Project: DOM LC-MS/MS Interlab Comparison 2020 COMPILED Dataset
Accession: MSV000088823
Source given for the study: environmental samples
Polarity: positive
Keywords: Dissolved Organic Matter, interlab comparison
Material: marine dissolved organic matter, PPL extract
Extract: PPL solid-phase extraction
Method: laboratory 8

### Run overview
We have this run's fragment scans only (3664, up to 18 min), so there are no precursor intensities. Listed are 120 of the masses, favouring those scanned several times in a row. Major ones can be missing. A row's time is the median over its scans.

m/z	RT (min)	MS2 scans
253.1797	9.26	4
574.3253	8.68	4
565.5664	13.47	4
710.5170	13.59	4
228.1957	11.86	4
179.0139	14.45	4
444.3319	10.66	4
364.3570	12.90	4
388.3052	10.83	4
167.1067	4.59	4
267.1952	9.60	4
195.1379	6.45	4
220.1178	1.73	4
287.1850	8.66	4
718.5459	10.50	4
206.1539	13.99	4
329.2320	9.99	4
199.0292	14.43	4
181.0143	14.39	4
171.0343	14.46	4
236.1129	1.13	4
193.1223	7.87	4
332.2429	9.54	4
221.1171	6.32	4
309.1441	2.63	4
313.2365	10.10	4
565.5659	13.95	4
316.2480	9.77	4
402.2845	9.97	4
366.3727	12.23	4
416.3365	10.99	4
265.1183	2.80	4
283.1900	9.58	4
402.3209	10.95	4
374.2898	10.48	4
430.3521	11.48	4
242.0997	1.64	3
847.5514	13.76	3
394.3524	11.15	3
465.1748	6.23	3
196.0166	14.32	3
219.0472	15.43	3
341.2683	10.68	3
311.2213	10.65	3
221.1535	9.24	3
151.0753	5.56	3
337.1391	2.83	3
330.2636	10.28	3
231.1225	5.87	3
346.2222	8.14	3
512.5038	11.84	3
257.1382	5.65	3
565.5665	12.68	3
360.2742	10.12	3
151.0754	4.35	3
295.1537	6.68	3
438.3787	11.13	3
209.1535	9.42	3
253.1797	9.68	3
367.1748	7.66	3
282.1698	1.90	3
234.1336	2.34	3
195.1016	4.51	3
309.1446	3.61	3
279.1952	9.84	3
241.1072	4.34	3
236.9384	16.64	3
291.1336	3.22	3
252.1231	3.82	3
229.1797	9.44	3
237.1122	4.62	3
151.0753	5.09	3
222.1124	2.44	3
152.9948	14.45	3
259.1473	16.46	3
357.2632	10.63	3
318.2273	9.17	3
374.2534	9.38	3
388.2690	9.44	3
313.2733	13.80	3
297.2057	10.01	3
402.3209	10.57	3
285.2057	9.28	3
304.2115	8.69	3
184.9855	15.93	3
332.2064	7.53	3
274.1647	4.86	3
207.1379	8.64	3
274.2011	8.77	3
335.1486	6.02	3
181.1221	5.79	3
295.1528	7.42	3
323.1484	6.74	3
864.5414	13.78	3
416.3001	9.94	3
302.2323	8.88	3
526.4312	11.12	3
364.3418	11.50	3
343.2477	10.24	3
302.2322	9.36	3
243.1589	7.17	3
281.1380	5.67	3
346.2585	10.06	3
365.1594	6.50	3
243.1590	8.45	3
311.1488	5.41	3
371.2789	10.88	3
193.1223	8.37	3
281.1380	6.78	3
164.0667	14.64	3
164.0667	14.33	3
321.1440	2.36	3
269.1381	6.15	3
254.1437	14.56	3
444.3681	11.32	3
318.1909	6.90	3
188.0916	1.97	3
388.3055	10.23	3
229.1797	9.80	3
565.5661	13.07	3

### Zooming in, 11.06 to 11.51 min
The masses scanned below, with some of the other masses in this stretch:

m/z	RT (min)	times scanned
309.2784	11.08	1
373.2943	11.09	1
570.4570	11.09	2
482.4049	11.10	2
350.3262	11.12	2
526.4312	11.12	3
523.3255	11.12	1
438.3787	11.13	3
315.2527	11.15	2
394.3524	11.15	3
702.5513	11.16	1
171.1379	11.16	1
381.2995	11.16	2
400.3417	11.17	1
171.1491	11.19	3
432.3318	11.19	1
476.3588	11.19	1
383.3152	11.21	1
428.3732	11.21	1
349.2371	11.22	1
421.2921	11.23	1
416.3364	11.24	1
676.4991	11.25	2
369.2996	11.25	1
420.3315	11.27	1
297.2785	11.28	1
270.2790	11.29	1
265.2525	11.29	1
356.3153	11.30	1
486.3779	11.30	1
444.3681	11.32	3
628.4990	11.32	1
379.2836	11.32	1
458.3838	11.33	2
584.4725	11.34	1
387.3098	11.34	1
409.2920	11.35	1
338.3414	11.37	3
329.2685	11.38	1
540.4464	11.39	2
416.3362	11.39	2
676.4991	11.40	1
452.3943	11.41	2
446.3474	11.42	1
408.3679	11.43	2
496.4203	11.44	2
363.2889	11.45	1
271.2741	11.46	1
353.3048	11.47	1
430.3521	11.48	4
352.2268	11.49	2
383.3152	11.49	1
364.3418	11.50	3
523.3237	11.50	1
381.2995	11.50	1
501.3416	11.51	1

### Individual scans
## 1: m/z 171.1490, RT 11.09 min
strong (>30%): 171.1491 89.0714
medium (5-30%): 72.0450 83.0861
Ion C9H19N2O+, likely [M+H]+ of C9H18N2O; structure open. Estimated probability 0.90.
Chance of each structure for C9H18N2O [M+H]+: 3-Cyclohexyl-1,1-dimethylurea, CN(C)C(=O)NC1CCCCC1 (28%); something else (72%)
Annotated peaks: 171.1491 C9H19N2O+ precursor; 89.0714 C3H9N2O+ (loss of C6H10); 83.0861 C6H11+ (loss of C3H8N2O); 72.0450 C3H6NO+ (loss of C6H13N)

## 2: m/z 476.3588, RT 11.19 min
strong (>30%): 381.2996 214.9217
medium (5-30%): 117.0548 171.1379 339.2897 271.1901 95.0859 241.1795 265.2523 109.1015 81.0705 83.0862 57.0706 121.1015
Ion C25H50NO7+, likely [M+NH4]+ of C25H46O7; structure open. Estimated probability 0.94.
Chance of each structure for C25H46O7 [M+NH4]+: CCCCCCCCCCCCCCCC(CC(=O)OC(CO)COC(C)=O)OC(C)=O (9%); something else (91%)
Annotated peaks: 381.2996 C23H41O4+; 339.2897 C21H39O3+ (loss of C4H11NO4); 271.1901 C15H27O4+; 265.2523 C18H33O+; 241.1795 C14H25O3+; 171.1379 C10H19O2+; 121.1015 C9H13+; 117.0548 C5H9O3+; 109.1015 C8H13+; 95.0859 C7H11+; 83.0862 C6H11+; 81.0705 C6H9+; 57.0706 C4H9+

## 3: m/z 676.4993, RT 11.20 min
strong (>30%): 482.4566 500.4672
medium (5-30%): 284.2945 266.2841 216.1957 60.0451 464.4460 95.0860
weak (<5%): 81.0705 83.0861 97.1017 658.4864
Ion C36H70NO10+, likely [M+H]+ of C36H69NO10; structure open. Estimated probability 0.96.
Chance of each structure for C36H69NO10 [M+H]+: CCCCCCCCCCCCCCCC(O)C(COC1OC(C(=O)O)C(O)C(O)C1O)NC(=O)C(O)CCCCCCCCCC (in silico) (19%); something else (81%)
Annotated peaks: 500.4672 C30H62NO4+ (loss of C6H8O6); 482.4566 C30H60NO3+ (loss of C6H10O7); 464.4460 C30H58NO2+; 284.2945 C18H38NO+; 266.2841 C18H36N+; 216.1957 C12H26NO2+; 95.0860 C7H11+; 83.0861 C6H11+; 81.0705 C6H9+; 60.0451 C2H6NO+

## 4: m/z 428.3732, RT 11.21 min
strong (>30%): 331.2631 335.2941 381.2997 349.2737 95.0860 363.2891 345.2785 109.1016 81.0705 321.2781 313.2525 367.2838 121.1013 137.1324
Ion formula probably C25H50NO4+. This ion alone may not settle the call.

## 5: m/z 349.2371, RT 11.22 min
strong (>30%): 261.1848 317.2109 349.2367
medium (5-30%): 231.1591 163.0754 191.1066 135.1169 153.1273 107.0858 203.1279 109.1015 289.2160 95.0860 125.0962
Composition C21H33O4+; not identified further. Estimated probability 1.00.
Annotated peaks: 349.2367 C21H33O4+ precursor; 317.2109 C20H29O3+ (loss of CH4O); 289.2160 C19H29O2+ (loss of C2H4O2); 261.1848 C17H25O2+ (loss of C4H8O2); 231.1591 C12H23O4+ (loss of C9H10); 203.1279 C10H19O4+ (loss of C11H14); 191.1066 C12H15O2+ (loss of C9H18O2); 163.0754 C10H11O2+ (loss of C11H22O2); 153.1273 C10H17O+ (loss of C11H16O3); 135.1169 C10H15+; 125.0962 C8H13O+; 109.1015 C8H13+; 107.0858 C8H11+; 95.0860 C7H11+

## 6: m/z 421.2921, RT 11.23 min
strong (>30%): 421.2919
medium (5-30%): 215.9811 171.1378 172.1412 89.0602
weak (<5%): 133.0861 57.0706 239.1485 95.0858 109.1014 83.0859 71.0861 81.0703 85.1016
Ion formula probably C23H42NaO5+. A better scan would help confirm this. Estimated probability 0.74.
Annotated peaks: 421.2919 C23H42NaO5+ precursor; 171.1378 C10H19O2+; 109.1014 C8H13+; 95.0858 C7H11+; 85.1016 C6H13+; 83.0859 C6H11+; 81.0703 C6H9+; 71.0861 C5H11+; 57.0706 C4H9+

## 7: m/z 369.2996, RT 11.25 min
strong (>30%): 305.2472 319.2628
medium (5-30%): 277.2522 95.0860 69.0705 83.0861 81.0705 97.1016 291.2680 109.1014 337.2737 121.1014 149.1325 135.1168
Ion C22H41O4+, likely [M+H]+ of C22H40O4; structure open. Estimated probability 0.83. Class: Fatty Acyls.
Chance of each structure for C22H40O4 [M+H]+: dimethyl (E)-icos-10-enedioate, COC(=O)CCCCCCCCC=CCCCCCCCCC(=O)OC (47%); something else (53%)
Annotated peaks: 337.2737 C21H37O3+ (loss of CH4O); 319.2628 C21H35O2+; 291.2680 C20H35O+ (loss of C2H6O3); 277.2522 C19H33O+ (loss of C3H8O3); 149.1325 C11H17+; 135.1168 C10H15+; 121.1014 C9H13+; 109.1014 C8H13+; 97.1016 C7H13+; 95.0860 C7H11+; 83.0861 C6H11+; 81.0705 C6H9+; 69.0705 C5H9+

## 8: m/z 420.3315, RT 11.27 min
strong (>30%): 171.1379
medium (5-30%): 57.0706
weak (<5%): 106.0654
Ion C22H46NO6+, likely [M+NH4]+ of C22H42O6; structure open. Estimated probability 0.84.
Annotated peaks: 171.1379 C10H19O2+; 57.0706 C4H9+

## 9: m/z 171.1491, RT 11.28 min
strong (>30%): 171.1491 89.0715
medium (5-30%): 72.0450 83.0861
Ion C9H19N2O+, likely [M+H]+ of C9H18N2O; structure open. Estimated probability 0.90.
Chance of each structure for C9H18N2O [M+H]+: 3-Cyclohexyl-1,1-dimethylurea, CN(C)C(=O)NC1CCCCC1 (28%); something else (72%)
Annotated peaks: 171.1491 C9H19N2O+ precursor; 89.0715 C3H9N2O+ (loss of C6H10); 83.0861 C6H11+ (loss of C3H8N2O); 72.0450 C3H6NO+ (loss of C6H13N)

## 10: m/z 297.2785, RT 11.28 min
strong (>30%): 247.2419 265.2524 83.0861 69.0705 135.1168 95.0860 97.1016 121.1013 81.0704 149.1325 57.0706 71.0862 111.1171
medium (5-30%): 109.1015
A weak lead: FA 18:1 methyl ester, C19H36O2, [M+H]+. Estimated probability 0.65.
Annotated peaks: 265.2524 C18H33O+ (loss of CH4O); 247.2419 C18H31+; 149.1325 C11H17+; 135.1168 C10H15+; 121.1013 C9H13+; 111.1171 C8H15+ (loss of C11H22O2); 109.1015 C8H13+ (loss of C11H24O2); 97.1016 C7H13+; 95.0860 C7H11+; 83.0861 C6H11+; 81.0704 C6H9+; 71.0862 C5H11+; 69.0705 C5H9+; 57.0706 C4H9+

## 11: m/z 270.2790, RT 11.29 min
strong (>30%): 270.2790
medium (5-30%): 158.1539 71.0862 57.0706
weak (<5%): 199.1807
Ion C17H36NO+, likely [M+H]+ of C17H35NO; structure open. Estimated probability 0.97.
Chance of each structure for C17H35NO [M+H]+: N,N-bis(2-ethylhexyl)formamide, CCCCC(CC)CN(C=O)CC(CC)CCCC (28%); N,N-dioctylformamide, CCCCCCCCN(C=O)CCCCCCCC (6%); N-octylnonanamide, CCCCCCCCNC(=O)CCCCCCCC (4%); something else (62%)
Annotated peaks: 270.2790 C17H36NO+ precursor; 158.1539 C9H20NO+ (loss of C8H16); 71.0862 C5H11+ (loss of C12H25NO); 57.0706 C4H9+

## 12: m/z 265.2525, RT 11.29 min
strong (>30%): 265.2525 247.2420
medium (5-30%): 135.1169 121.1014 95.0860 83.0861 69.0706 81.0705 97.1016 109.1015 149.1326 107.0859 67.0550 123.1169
Composition C18H33O+; not identified further. Estimated probability 1.00. Class: Fatty Acyls.
Annotated peaks: 265.2525 C18H33O+ precursor; 247.2420 C18H31+ (loss of H2O); 149.1326 C11H17+ (loss of C7H16O); 135.1169 C10H15+ (loss of C8H18O); 123.1169 C9H15+ (loss of C9H18O); 121.1014 C9H13+ (loss of C9H20O); 109.1015 C8H13+ (loss of C10H20O); 107.0859 C8H11+ (loss of C10H22O); 97.1016 C7H13+ (loss of C11H20O); 95.0860 C7H11+ (loss of C11H22O); 83.0861 C6H11+ (loss of C12H22O); 81.0705 C6H9+ (loss of C12H24O); 69.0706 C5H9+ (loss of C13H24O); 67.0550 C5H7+ (loss of C13H26O)

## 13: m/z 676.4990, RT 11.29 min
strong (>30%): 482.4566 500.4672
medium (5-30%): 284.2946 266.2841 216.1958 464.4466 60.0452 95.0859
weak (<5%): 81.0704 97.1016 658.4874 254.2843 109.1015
Ion C36H70NO10+, likely [M+H]+ of C36H69NO10; structure open. Estimated probability 0.96.
Chance of each structure for C36H69NO10 [M+H]+: CCCCCCCCCCCCCCCC(O)C(COC1OC(C(=O)O)C(O)C(O)C1O)NC(=O)C(O)CCCCCCCCCC (in silico) (19%); something else (81%)
Annotated peaks: 500.4672 C30H62NO4+ (loss of C6H8O6); 482.4566 C30H60NO3+ (loss of C6H10O7); 464.4466 C30H58NO2+; 284.2946 C18H38NO+; 266.2841 C18H36N+; 216.1958 C12H26NO2+; 97.1016 C7H13+; 95.0859 C7H11+; 81.0704 C6H9+; 60.0452 C2H6NO+

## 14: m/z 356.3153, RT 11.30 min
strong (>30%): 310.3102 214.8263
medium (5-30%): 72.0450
Ion C21H42NO3+, likely [M+H]+ of C21H41NO3; structure open. Estimated probability 0.88.
Annotated peaks: 310.3102 C20H40NO+ (loss of CH2O2); 72.0450 C3H6NO+

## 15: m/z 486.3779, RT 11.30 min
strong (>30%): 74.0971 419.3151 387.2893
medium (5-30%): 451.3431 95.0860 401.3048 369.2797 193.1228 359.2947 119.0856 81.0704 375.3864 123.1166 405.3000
Ion C27H52NO6+, likely [M+H]+ of C27H51NO6; structure open. Estimated probability 0.79. Class: Glycerolipids. A better scan would help confirm this.
Annotated peaks: 451.3431 C27H47O5+ (loss of H2O + NH3); 405.3000 C25H41O4+; 401.3048 C26H41O3+; 387.2893 C25H39O3+; 369.2797 C25H37O2+; 359.2947 C24H39O2+; 193.1228 C12H17O2+; 123.1166 C9H15+; 119.0856 C9H11+; 95.0860 C7H11+; 81.0704 C6H9+; 74.0971 C4H12N+

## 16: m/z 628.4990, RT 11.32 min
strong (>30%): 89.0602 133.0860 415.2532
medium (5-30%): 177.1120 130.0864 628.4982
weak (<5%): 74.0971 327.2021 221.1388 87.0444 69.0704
Tentatively CCCCCCCCCCCCCCOCCOCCOCCOCCOCCOCCOCCOCCOCCO or a related isomer (C32H66O10, [M+NH4]+). Estimated probability 0.64. Class: Organooxygen compounds.
Annotated peaks: 628.4982 C32H70NO10+ precursor; 327.2021 C14H31O8+; 221.1388 C10H21O5+; 177.1120 C8H17O4+; 133.0860 C6H13O3+; 89.0602 C4H9O2+

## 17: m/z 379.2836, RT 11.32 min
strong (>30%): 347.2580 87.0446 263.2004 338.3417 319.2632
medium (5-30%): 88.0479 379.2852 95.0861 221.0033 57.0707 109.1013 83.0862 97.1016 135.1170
Ion C23H39O4+, likely [M+H]+ of C23H38O4; structure open. Estimated probability 0.89.
Annotated peaks: 379.2852 C23H39O4+ precursor; 347.2580 C22H35O3+ (loss of CH4O); 319.2632 C21H35O2+ (loss of C2H4O2); 263.2004 C17H27O2+ (loss of C6H12O2); 135.1170 C10H15+; 109.1013 C8H13+; 97.1016 C7H13+; 95.0861 C7H11+; 87.0446 C4H7O2+; 83.0862 C6H11+; 57.0707 C4H9+

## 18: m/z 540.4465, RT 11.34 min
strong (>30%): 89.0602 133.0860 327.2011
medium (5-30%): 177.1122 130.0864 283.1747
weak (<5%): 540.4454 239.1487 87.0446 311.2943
Tentatively CCCCCCCCCCCCCCOCCOCCOCCOCCOCCOCCOCCO or a related isomer (C28H58O8, [M+NH4]+). Estimated probability 0.60. Class: Organooxygen compounds.
Annotated peaks: 540.4454 C28H62NO8+ precursor; 327.2011 C14H31O8+; 239.1487 C10H23O6+

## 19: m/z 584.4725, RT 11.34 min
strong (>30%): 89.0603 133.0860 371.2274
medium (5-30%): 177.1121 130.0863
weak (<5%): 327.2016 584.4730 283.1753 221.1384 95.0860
Tentatively CCCCCCCCCCCCCCOCCOCCOCCOCCOCCOCCOCCOCCO or a related isomer (C30H62O9, [M+NH4]+). Estimated probability 0.59. Class: Organooxygen compounds.
Annotated peaks: 584.4730 C30H66NO9+ precursor; 371.2274 C16H35O9+; 327.2016 C14H31O8+; 283.1753 C12H27O7+; 177.1121 C8H17O4+; 133.0860 C6H13O3+; 89.0603 C4H9O2+

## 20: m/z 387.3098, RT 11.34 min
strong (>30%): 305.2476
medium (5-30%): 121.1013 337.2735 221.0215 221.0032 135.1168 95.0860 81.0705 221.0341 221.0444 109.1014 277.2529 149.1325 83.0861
Ion C22H43O5+, likely [M+H]+ of C22H42O5; structure open. Estimated probability 0.94. Class: Fatty Acyls.
Annotated peaks: 337.2735 C21H37O3+; 305.2476 C20H33O2+; 277.2529 C19H33O+; 149.1325 C11H17+; 135.1168 C10H15+; 121.1013 C9H13+; 109.1014 C8H13+; 95.0860 C7H11+; 83.0861 C6H11+; 81.0705 C6H9+

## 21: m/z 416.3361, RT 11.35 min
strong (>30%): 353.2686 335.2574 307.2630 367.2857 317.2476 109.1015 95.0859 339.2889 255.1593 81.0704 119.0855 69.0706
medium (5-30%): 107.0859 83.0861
Ion C23H46NO5+, likely [M+NH4]+ of C23H42O5; structure open. Estimated probability 0.98.
Annotated peaks: 367.2857 C22H39O4+; 353.2686 C21H37O4+; 317.2476 C21H33O2+; 307.2630 C20H35O2+; 119.0855 C9H11+; 109.1015 C8H13+; 107.0859 C8H11+; 95.0859 C7H11+; 83.0861 C6H11+; 81.0704 C6H9+; 69.0706 C5H9+

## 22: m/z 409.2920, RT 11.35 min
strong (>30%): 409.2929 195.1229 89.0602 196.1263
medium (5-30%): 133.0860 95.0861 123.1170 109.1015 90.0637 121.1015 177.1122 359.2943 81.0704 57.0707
Elutes with scan 20, and the two masses fit one molecule, C22H42O5, as [M+H]+ there and [M+Na]+ here. The ion is then C22H42NaO5+.
Annotated peaks: 409.2929 C22H42NaO5+ precursor; 195.1229 C8H19O5+; 123.1170 C9H15+; 121.1015 C9H13+; 109.1015 C8H13+; 95.0861 C7H11+; 81.0704 C6H9+; 57.0707 C4H9+

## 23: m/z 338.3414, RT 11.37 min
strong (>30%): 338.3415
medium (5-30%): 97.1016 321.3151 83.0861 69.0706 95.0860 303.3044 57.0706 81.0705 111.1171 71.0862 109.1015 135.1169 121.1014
Composition C22H44NO+; not identified further. Estimated probability 1.00. Class: Fatty Acyls.
Annotated peaks: 338.3415 C22H44NO+ precursor; 321.3151 C22H41O+ (loss of NH3); 303.3044 C22H39+ (loss of H2O + NH3); 135.1169 C10H15+; 121.1014 C9H13+; 111.1171 C8H15+; 109.1015 C8H13+; 97.1016 C7H13+; 95.0860 C7H11+; 83.0861 C6H11+; 81.0705 C6H9+; 71.0862 C5H11+; 69.0706 C5H9+; 57.0706 C4H9+

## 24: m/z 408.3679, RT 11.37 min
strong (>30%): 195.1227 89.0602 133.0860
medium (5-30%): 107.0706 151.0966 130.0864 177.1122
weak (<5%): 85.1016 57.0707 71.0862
Ion C22H50NO5+, likely [M+NH4]+ of C22H46O5; structure open. Estimated probability 0.84.
Chance of each structure for C22H46O5 [M+NH4]+: 2-[2-[2-(2-tetradecoxyethoxy)ethoxy]ethoxy]ethanol, CCCCCCCCCCCCCCOCCOCCOCCOCCO (30%); CCCCCCCCCCCCC(C)OCCOCCOCCOCCO (in silico) (3%); something else (67%)
Annotated peaks: 195.1227 C8H19O5+; 151.0966 C6H15O4+; 107.0706 C4H11O3+

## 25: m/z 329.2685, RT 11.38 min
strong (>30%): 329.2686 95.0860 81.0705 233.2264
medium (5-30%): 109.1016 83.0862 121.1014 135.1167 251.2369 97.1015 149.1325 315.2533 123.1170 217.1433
Ion C19H37O4+, likely [M+H]+ of C19H36O4; structure open. Estimated probability 0.72.
Annotated peaks: 329.2686 C19H37O4+ precursor; 315.2533 C18H35O4+ (loss of CH2); 251.2369 C17H31O+ (loss of C2H6O3); 233.2264 C17H29+; 217.1433 C11H21O4+ (loss of C8H16); 149.1325 C11H17+; 135.1167 C10H15+; 123.1170 C9H15+; 121.1014 C9H13+; 109.1016 C8H13+; 97.1015 C7H13+; 95.0860 C7H11+; 83.0862 C6H11+; 81.0705 C6H9+

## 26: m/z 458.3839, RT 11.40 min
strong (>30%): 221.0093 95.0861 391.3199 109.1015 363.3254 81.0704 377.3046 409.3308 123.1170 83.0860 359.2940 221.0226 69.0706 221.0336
Ion formula probably C26H52NO5+. Estimated probability 0.77.
Annotated peaks: 363.3254 C24H43O2+; 123.1170 C9H15+; 109.1015 C8H13+; 95.0861 C7H11+; 83.0860 C6H11+; 81.0704 C6H9+; 69.0706 C5H9+

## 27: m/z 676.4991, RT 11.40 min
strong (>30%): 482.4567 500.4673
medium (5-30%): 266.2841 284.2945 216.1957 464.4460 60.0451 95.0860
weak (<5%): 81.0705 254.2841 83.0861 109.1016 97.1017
Ion C36H70NO10+, likely [M+H]+ of C36H69NO10; structure open. Estimated probability 0.96.
Chance of each structure for C36H69NO10 [M+H]+: CCCCCCCCCCCCCCCC(O)C(COC1OC(C(=O)O)C(O)C(O)C1O)NC(=O)C(O)CCCCCCCCCC (in silico) (19%); something else (81%)
Annotated peaks: 500.4673 C30H62NO4+ (loss of C6H8O6); 482.4567 C30H60NO3+ (loss of C6H10O7); 464.4460 C30H58NO2+; 284.2945 C18H38NO+; 266.2841 C18H36N+; 254.2841 C17H36N+; 216.1957 C12H26NO2+; 95.0860 C7H11+; 81.0705 C6H9+; 60.0451 C2H6NO+

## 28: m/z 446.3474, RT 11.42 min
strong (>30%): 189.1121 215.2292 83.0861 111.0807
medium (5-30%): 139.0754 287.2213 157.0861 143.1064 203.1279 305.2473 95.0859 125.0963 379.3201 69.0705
Ion C24H48NO6+, likely [M+NH4]+ of C24H44O6; structure open. Estimated probability 0.77.
Annotated peaks: 203.1279 C10H19O4+; 189.1121 C9H17O4+; 157.0861 C8H13O3+; 143.1064 C8H15O2+; 139.0754 C8H11O2+; 125.0963 C8H13O+; 111.0807 C7H11O+; 95.0859 C7H11+; 83.0861 C6H11+; 69.0705 C5H9+

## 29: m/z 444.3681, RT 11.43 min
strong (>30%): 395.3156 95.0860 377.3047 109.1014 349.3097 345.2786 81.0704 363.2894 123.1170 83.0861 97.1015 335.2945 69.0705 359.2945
Ion C25H50NO5+, likely [M+NH4]+ of C25H46O5; structure open. Estimated probability 0.96. Class: Fatty Acyls.
Annotated peaks: 395.3156 C24H43O4+; 377.3047 C24H41O3+; 363.2894 C23H39O3+; 359.2945 C24H39O2+; 345.2786 C23H37O2+; 335.2945 C22H39O2+; 123.1170 C9H15+; 109.1014 C8H13+; 97.1015 C7H13+; 95.0860 C7H11+; 83.0861 C6H11+; 81.0704 C6H9+; 69.0705 C5H9+

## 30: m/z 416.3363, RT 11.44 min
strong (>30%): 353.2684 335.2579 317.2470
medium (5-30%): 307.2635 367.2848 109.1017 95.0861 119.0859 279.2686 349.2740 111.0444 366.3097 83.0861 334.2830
Ion C23H46NO5+, likely [M+NH4]+ of C23H42O5; structure open. Estimated probability 0.96.
Annotated peaks: 367.2848 C22H39O4+; 353.2684 C21H37O4+; 349.2740 C22H37O3+; 335.2579 C21H35O3+; 307.2635 C20H35O2+; 279.2686 C19H35O+ (loss of C4H11NO4); 119.0859 C9H11+; 111.0444 C6H7O2+; 109.1017 C8H13+; 95.0861 C7H11+; 83.0861 C6H11+

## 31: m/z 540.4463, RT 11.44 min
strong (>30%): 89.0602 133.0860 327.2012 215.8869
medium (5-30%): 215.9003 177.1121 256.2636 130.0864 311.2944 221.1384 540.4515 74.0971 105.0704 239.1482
Tentatively CCCCCCCCCCCCCCOCCOCCOCCOCCOCCOCCOCCO or a related isomer (C28H58O8, [M+NH4]+). Estimated probability 0.57. Class: Organooxygen compounds.
Annotated peaks: 540.4515 C28H62NO8+ precursor; 327.2012 C14H31O8+; 256.2636 C16H34NO+; 105.0704 C8H9+

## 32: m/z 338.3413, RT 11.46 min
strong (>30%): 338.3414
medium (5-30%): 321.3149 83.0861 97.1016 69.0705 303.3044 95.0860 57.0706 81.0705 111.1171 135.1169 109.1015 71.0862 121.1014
Ion C22H44NO+, likely [M+H]+ of C22H43NO; structure open. Estimated probability 0.96. Class: Fatty Acyls.
Annotated peaks: 338.3414 C22H44NO+ precursor; 321.3149 C22H41O+ (loss of NH3); 303.3044 C22H39+ (loss of H2O + NH3); 135.1169 C10H15+; 121.1014 C9H13+; 111.1171 C8H15+; 109.1015 C8H13+; 97.1016 C7H13+; 95.0860 C7H11+; 83.0861 C6H11+; 81.0705 C6H9+; 71.0862 C5H11+; 69.0705 C5H9+; 57.0706 C4H9+

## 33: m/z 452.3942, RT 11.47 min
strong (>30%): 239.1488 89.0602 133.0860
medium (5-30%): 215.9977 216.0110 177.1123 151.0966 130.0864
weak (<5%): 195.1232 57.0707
Likely CCCCCCCCCCCCCCOCCOCCOCCOCCOCCO or a close isomer (C24H50O6, [M+NH4]+). Estimated probability 0.73.
Annotated peaks: 239.1488 C10H23O6+; 195.1232 C8H19O5+; 151.0966 C6H15O4+

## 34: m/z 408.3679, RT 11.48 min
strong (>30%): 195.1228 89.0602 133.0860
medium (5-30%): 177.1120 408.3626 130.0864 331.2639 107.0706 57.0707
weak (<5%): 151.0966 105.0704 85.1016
Tentatively 2-[2-[2-(2-tetradecoxyethoxy)ethoxy]ethoxy]ethanol, CCCCCCCCCCCCCCOCCOCCOCCOCCO or a related isomer (C22H46O5, [M+NH4]+). Estimated probability 0.63. Class: Organooxygen compounds.
Annotated peaks: 195.1228 C8H19O5+; 151.0966 C6H15O4+; 107.0706 C4H11O3+; 105.0704 C8H9+; 57.0707 C4H9+

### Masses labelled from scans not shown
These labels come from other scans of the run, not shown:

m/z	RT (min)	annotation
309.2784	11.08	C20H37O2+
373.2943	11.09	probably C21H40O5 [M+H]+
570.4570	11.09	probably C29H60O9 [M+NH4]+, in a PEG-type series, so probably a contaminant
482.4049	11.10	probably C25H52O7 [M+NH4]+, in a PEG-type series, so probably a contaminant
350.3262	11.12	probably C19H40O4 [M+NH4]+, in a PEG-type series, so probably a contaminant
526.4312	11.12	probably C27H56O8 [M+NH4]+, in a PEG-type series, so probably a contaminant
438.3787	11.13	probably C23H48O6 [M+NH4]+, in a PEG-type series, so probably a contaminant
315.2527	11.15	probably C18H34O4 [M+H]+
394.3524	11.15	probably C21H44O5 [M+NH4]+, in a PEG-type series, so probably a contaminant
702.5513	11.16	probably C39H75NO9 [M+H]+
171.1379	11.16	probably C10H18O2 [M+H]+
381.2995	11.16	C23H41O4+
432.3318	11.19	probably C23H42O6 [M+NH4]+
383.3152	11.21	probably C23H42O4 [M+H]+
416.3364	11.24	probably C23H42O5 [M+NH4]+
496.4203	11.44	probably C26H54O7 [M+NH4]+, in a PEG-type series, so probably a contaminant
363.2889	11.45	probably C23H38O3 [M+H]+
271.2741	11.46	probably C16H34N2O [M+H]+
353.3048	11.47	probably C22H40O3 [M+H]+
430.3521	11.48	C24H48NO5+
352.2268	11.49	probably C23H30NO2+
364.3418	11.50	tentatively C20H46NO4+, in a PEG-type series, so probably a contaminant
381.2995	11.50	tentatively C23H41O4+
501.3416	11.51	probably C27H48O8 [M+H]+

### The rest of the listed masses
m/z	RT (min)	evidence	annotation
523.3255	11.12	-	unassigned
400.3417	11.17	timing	probably [M+NH4]+ of the molecule that gives 383.3152 (C23H42O4)
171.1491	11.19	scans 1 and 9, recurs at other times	probably C9H18N2O [M+H]+ (perhaps background, or a peak's tail)
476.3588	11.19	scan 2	probably C25H46O7 [M+NH4]+
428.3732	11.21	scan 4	tentatively C25H50NO4+
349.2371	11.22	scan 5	C21H33O4+
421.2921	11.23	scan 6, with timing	probably [M+Na]+ of the molecule that gives 416.3364 (C23H42O5)
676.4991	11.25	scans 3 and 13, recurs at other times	probably C36H69NO10 [M+H]+ (perhaps background, or a peak's tail)
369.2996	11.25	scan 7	probably C22H40O4 [M+H]+
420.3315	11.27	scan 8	probably C22H42O6 [M+NH4]+
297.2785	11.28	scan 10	tentatively FA 18:1 methyl ester, C19H36O2 [M+H]+
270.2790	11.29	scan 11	probably C17H35NO [M+H]+
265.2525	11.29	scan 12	C18H33O+
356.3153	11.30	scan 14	probably C21H41NO3 [M+H]+
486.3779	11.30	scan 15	probably C27H51NO6 [M+H]+
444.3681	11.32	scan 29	probably C25H46O5 [M+NH4]+
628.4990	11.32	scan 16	tentatively CCCCCCCCCCCCCCOCCOCCOCCOCCOCCOCCOCCOCCOCCO or an isomer, C32H66O10 [M+NH4]+, usually a lab contaminant
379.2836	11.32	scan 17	probably C23H38O4 [M+H]+
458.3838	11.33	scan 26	tentatively C26H52NO5+
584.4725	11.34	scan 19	tentatively CCCCCCCCCCCCCCOCCOCCOCCOCCOCCOCCOCCOCCO or an isomer, C30H62O9 [M+NH4]+, usually a lab contaminant
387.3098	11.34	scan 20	probably C22H42O5 [M+H]+
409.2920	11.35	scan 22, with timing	probably [M+Na]+ of the molecule that gives 387.3098 (C22H42O5)
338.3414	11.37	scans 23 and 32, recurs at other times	probably C22H43NO [M+H]+ (perhaps background, or a peak's tail)
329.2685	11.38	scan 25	probably C19H36O4 [M+H]+
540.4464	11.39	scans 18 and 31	tentatively CCCCCCCCCCCCCCOCCOCCOCCOCCOCCOCCOCCO or an isomer, C28H58O8 [M+NH4]+, usually a lab contaminant
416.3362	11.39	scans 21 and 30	probably C23H42O5 [M+NH4]+
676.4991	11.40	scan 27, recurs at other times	probably C36H69NO10 [M+H]+ (perhaps background, or a peak's tail)
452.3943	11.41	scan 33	likely CCCCCCCCCCCCCCOCCOCCOCCOCCOCCO or an isomer, C24H50O6 [M+NH4]+, usually a lab contaminant
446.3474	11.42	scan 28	probably C24H44O6 [M+NH4]+
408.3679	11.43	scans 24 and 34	tentatively 2-[2-[2-(2-tetradecoxyethoxy)ethoxy]ethoxy]ethanol or an isomer, C22H46O5 [M+NH4]+, usually a lab contaminant
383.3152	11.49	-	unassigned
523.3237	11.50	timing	probably [M+Na]+ of the molecule that gives 501.3416 (C27H48O8)

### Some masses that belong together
- At 11.21 min, 2 masses probably come from one molecule, C23H42O4: 383.3152 [M+H]+ and 400.3417 [M+NH4]+.
- At 11.24 min, 2 masses probably come from one molecule, C23H42O5: 416.3364 [M+NH4]+ and 421.2921 [M+Na]+.
- At 11.34 min, 2 masses probably come from one molecule, C22H42O5: 387.3098 [M+H]+ and 409.2920 [M+Na]+.
- At 11.51 min, 2 masses probably come from one molecule, C27H48O8: 501.3416 [M+H]+ and 523.3237 [M+Na]+.